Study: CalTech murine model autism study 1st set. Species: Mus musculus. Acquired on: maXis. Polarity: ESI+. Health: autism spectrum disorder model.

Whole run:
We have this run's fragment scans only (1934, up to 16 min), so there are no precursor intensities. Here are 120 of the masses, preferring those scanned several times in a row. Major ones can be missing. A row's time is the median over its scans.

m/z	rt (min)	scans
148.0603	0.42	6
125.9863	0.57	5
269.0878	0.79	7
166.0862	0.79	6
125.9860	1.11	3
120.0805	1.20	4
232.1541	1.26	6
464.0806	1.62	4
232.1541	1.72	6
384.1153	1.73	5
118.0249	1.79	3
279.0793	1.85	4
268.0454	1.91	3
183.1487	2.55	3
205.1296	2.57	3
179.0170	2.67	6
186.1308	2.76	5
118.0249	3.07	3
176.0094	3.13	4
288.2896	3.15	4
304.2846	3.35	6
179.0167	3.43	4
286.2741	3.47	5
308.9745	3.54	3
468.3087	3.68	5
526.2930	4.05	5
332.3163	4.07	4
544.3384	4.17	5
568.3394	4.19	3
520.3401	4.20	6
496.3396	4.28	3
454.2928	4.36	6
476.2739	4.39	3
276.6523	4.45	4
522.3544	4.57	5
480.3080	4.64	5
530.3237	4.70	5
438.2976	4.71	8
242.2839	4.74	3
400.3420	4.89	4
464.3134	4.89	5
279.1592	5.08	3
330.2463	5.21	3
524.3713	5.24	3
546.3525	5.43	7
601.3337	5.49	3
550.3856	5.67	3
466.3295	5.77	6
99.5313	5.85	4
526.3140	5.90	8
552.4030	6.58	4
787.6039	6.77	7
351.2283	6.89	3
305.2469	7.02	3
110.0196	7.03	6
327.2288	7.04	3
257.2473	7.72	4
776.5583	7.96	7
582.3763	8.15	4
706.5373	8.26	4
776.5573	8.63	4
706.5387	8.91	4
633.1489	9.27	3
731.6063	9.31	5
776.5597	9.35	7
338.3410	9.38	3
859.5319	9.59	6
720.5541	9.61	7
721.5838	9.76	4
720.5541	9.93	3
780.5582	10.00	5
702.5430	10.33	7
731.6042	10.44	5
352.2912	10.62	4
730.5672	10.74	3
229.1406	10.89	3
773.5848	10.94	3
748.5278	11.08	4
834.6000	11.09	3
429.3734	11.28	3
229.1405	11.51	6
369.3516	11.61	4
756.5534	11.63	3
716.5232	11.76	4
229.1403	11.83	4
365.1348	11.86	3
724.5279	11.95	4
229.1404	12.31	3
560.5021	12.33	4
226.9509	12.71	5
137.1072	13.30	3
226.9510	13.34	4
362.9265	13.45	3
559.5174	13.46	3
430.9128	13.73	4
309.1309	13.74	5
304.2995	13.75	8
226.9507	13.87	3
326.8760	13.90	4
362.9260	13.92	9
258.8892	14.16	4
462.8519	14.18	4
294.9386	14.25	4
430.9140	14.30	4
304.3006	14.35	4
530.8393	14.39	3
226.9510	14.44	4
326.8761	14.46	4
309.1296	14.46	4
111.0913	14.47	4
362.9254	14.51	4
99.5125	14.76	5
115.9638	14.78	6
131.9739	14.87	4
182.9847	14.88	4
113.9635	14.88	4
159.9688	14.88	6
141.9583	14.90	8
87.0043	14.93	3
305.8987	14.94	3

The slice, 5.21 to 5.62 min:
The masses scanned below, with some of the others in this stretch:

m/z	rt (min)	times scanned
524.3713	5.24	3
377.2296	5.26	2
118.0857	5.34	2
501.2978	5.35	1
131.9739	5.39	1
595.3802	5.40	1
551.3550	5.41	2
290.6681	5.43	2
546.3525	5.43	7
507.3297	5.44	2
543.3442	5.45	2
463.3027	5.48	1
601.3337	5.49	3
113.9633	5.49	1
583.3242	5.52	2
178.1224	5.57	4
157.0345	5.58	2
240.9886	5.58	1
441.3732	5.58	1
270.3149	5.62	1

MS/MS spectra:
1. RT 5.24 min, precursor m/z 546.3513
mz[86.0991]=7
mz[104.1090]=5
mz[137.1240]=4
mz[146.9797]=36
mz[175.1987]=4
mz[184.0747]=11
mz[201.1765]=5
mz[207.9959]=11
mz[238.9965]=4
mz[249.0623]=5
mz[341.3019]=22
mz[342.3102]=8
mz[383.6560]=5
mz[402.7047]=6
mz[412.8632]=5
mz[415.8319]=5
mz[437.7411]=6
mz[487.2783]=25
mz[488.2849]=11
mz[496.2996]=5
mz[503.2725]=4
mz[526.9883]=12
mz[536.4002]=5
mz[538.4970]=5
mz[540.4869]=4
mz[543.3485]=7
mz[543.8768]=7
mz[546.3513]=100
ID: Best ion formula, uncertain: C26H54NNaO7P+.

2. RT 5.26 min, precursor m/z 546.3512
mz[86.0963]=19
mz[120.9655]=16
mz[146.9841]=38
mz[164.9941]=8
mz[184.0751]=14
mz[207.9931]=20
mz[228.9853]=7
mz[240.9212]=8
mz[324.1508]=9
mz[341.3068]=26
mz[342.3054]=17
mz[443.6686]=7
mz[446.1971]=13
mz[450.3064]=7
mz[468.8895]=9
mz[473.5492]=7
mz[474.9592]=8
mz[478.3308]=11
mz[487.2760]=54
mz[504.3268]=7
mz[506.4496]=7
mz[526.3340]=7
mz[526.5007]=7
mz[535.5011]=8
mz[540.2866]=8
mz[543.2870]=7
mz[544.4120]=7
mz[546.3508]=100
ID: Likely the lipid LPC 18:0 or its isomer PC O-18:0 (C26H54NO7P, [M+Na]+).

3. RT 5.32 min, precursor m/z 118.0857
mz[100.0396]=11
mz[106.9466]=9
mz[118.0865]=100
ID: Best ion formula, uncertain: C5H12NO2+. This scan alone may not settle the call.

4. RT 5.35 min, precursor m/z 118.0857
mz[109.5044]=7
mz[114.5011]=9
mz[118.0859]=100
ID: Best ion formula, uncertain: C5H12NO2+. This scan alone may not settle the call.

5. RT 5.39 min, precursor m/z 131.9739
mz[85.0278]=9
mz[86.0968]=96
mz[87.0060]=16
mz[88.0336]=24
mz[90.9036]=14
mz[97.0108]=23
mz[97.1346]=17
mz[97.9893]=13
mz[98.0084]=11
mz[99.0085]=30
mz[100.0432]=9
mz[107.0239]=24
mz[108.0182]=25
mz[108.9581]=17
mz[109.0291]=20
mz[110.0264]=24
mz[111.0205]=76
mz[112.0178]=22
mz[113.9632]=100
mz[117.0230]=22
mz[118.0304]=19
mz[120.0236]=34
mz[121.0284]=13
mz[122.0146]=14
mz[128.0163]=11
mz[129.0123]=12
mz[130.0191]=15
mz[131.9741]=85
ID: Mass differences fit H2O to 113.9632.

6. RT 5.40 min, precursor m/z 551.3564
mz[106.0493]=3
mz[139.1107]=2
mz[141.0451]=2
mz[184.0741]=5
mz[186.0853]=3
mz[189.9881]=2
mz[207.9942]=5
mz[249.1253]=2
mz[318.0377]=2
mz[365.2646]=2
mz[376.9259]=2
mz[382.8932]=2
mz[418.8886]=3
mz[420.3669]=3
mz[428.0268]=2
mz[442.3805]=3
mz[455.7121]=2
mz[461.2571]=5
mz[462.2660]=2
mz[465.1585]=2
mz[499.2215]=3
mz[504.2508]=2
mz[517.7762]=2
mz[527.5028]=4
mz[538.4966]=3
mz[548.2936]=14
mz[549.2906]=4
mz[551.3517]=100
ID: By mass alone: 106.0493 C3H8NO3+.

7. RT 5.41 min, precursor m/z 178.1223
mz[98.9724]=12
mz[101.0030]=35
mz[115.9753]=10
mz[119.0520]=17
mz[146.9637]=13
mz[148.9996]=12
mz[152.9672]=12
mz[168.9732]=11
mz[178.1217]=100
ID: Best ion formula, uncertain: C11H16NO+. Some main peaks are unassigned, so the spectrum may be mixed.

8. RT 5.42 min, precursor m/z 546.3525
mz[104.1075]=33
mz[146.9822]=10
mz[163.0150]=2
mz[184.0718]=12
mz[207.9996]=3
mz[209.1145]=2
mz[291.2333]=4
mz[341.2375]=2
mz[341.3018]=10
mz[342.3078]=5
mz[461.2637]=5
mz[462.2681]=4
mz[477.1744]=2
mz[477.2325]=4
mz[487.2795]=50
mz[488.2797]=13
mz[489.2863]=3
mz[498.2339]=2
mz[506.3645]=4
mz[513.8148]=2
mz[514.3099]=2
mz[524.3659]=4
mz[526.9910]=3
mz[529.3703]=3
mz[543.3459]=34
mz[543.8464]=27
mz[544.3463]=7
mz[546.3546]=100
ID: Likely the lipid LPC 18:0 (C26H54NO7P, [M+Na]+).
Peaks: m/z 104.1075 C5H14NO+; m/z 146.9822 C2H5NaO4P+; m/z 209.1145 C10H18NaO3+; m/z 461.2637 C21H43NaO7P+ (loss of C5H11N); m/z 487.2795 C23H45NaO7P+ (loss of C3H9N); m/z 546.3546 C26H54NNaO7P+ (precursor)

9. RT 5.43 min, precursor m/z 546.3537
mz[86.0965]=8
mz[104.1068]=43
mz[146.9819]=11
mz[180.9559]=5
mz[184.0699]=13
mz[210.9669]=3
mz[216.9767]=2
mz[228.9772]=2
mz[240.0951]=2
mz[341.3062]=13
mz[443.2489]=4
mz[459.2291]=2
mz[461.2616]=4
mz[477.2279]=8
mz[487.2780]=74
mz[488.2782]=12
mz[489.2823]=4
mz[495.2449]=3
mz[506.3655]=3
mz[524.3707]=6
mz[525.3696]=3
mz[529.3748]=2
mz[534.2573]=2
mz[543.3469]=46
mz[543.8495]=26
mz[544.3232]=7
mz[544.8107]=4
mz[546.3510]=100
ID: Likely the lipid LPC 18:0 (C26H54NO7P, [M+Na]+).
Peaks: m/z 86.0965 C5H12N+; m/z 104.1068 C5H14NO+; m/z 146.9819 C2H5NaO4P+; m/z 461.2616 C21H43NaO7P+ (loss of C5H11N); m/z 487.2780 C23H45NaO7P+ (loss of C3H9N); m/z 546.3510 C26H54NNaO7P+ (precursor)

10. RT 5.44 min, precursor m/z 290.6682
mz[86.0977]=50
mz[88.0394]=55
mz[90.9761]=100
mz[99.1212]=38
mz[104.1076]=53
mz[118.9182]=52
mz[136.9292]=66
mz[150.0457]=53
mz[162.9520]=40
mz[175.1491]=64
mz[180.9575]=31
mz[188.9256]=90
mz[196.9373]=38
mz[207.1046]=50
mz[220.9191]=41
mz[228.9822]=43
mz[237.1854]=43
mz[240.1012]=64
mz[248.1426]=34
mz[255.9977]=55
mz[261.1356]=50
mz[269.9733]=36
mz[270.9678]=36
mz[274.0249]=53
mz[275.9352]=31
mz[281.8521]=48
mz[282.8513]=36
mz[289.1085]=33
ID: By mass alone: 88.0394 C3H6NO2+.

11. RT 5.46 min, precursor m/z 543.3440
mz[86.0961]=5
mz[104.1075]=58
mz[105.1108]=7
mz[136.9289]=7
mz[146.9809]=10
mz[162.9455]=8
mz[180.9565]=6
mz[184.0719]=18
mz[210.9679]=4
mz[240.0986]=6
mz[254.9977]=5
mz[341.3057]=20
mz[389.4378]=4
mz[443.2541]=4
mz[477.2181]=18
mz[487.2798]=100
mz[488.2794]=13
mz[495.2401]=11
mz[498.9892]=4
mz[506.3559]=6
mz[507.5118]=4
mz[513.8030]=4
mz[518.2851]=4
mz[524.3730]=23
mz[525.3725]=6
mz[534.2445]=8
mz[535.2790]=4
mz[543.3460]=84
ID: Mass differences fit C4H8 to 487.2798. By mass alone: 104.1075 C5H14NO+, 86.0961 C5H12N+. Commonly read as 104.1075 (choline), though other structures fit.

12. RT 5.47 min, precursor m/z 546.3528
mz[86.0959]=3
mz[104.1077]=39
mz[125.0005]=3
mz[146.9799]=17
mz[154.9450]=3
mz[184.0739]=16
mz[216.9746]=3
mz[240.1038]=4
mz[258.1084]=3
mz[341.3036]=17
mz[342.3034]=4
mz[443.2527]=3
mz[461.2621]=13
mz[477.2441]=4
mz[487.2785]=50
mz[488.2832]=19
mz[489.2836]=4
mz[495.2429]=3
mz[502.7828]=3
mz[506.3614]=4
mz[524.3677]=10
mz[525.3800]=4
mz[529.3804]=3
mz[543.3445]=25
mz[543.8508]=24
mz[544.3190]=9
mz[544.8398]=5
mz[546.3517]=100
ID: Likely the lipid LPC 18:0 (C26H54NO7P, [M+Na]+).

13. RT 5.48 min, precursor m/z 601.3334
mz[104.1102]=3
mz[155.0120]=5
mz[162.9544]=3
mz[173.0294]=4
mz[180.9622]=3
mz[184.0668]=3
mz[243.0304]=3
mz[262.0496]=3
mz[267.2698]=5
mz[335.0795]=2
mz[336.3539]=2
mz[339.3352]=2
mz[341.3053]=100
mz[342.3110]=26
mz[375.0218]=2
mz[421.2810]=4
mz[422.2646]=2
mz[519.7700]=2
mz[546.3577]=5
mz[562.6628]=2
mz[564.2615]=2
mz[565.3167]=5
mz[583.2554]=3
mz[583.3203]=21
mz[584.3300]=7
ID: Likely the lipid LPI 18:0 (C27H53O12P, [M+H]+).
Peaks: m/z 341.3053 C21H41O3+; m/z 583.3203 C27H52O11P+ (loss of H2O)

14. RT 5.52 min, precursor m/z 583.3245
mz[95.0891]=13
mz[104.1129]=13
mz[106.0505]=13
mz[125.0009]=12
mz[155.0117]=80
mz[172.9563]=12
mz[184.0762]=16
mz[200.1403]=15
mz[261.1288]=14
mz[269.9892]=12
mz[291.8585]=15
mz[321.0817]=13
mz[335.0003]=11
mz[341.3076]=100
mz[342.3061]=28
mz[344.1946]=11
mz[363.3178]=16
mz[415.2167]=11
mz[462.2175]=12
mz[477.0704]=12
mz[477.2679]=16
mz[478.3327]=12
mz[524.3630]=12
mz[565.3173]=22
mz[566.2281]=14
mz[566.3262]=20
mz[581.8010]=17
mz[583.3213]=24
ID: Comes out with scan 13, and the two masses fit one molecule, C27H53O12P, as [M+H]+ there and [M+H-H2O]+ here. The ion is then C27H52O11P+.

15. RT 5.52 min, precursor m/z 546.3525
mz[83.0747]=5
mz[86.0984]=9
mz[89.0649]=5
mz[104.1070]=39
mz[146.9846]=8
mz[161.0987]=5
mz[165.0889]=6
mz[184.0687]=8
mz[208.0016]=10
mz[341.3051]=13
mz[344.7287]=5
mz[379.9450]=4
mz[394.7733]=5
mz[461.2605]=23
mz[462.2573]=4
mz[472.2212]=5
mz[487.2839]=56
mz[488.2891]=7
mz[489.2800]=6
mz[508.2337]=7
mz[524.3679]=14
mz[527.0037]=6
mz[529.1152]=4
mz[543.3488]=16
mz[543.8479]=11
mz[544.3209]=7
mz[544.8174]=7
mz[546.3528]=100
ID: Composition C26H54NNaO7P+; not identified further.

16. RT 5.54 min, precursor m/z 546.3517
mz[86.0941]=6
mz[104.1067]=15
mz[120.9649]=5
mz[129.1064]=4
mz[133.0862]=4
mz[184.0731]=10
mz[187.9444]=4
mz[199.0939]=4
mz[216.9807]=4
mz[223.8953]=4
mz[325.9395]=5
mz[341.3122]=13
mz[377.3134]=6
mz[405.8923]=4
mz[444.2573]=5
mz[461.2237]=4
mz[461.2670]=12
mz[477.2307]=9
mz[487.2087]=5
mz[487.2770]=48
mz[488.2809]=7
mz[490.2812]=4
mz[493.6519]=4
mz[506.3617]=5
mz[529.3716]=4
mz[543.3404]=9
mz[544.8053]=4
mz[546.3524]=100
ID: Tentatively the lipid LPC 18:0 (C26H54NO7P, [M+Na]+).
Peaks: m/z 104.1067 C5H14NO+; m/z 199.0939 C8H16NaO4+; m/z 487.2770 C23H45NaO7P+ (loss of C3H9N); m/z 506.3617 C26H53NO6P+ (loss of HNaO); m/z 546.3524 C26H54NNaO7P+ (precursor)

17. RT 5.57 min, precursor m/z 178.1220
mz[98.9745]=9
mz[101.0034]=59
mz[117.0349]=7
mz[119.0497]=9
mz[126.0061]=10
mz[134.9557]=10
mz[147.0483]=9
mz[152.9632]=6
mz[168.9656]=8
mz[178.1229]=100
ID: Best ion formula, uncertain: C11H16NO+. This scan alone may not settle the call.

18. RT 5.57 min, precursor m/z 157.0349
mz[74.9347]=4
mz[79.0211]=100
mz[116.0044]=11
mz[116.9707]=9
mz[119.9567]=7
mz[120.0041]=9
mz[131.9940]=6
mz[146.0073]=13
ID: Best ion formula, uncertain: C4H13O2S2+.
Peaks: m/z 79.0211 C2H7OS+ (loss of C2H6OS)

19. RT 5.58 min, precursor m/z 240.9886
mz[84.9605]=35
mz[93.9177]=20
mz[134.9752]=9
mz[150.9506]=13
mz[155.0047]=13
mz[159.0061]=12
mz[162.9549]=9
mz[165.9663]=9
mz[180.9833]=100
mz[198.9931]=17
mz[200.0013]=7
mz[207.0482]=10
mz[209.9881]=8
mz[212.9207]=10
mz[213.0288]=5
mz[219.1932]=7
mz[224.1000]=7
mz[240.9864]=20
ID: Reads as inorganic or metal-containing ion. This scan alone may not settle the call.

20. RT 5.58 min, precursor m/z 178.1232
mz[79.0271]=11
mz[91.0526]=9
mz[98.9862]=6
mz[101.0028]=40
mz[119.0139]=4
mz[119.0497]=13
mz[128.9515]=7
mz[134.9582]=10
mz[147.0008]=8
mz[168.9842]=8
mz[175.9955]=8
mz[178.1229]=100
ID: Best ion formula, uncertain: C11H16NO+. This scan alone may not settle the call.

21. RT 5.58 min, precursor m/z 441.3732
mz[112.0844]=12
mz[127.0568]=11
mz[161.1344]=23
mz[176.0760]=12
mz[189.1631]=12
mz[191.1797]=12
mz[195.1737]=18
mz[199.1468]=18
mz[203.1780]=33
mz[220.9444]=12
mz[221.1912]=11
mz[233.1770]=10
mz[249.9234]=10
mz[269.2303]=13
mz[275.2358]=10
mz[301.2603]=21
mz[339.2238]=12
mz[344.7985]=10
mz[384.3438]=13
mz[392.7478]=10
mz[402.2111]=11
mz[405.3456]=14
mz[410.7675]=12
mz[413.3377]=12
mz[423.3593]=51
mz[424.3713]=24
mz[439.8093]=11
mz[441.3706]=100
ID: Best ion formula, uncertain: C30H49O2+.

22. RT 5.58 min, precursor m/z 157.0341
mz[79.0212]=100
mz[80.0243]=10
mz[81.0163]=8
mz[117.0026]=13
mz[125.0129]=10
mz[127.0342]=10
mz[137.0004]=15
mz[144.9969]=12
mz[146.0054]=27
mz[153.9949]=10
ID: Best ion formula, uncertain: C4H13O2S2+. This scan alone may not settle the call.
Peaks: m/z 79.0212 C2H7OS+ (loss of C2H6OS)

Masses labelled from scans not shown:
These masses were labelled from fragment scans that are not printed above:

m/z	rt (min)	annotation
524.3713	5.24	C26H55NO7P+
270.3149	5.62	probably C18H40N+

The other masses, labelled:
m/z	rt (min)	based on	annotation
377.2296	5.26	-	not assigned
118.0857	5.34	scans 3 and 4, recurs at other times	tentatively C5H12NO2+ (perhaps background, or a peak's tail)
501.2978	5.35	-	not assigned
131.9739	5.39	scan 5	not assigned
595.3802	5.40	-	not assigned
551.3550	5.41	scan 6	not assigned
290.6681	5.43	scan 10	not assigned
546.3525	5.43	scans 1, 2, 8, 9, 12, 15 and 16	likely LPC 18:0 or its isomer PC O-18:0, C26H54NO7P [M+Na]+
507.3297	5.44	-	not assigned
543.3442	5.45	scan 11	not assigned
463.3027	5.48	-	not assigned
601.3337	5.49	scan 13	likely LPI 18:0, C27H53O12P [M+H]+
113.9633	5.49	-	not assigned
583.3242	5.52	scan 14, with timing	probably [M+H-H2O]+ of the molecule that gives 601.3337 (likely LPI 18:0)
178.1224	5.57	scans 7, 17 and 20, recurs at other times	tentatively C11H16NO+ (the spectrum may be mixed) (perhaps background, or a peak's tail)
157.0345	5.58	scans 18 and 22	tentatively C4H13O2S2+
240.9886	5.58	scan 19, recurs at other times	probably an inorganic or metal-containing ion (perhaps background, or a peak's tail)
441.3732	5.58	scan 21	tentatively C30H49O2+

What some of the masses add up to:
- At 5.49 min, 2 masses probably come from one molecule, likely LPI 18:0 (C27H53O12P): 601.3337 [M+H]+ and 583.3242 [M+H-H2O]+.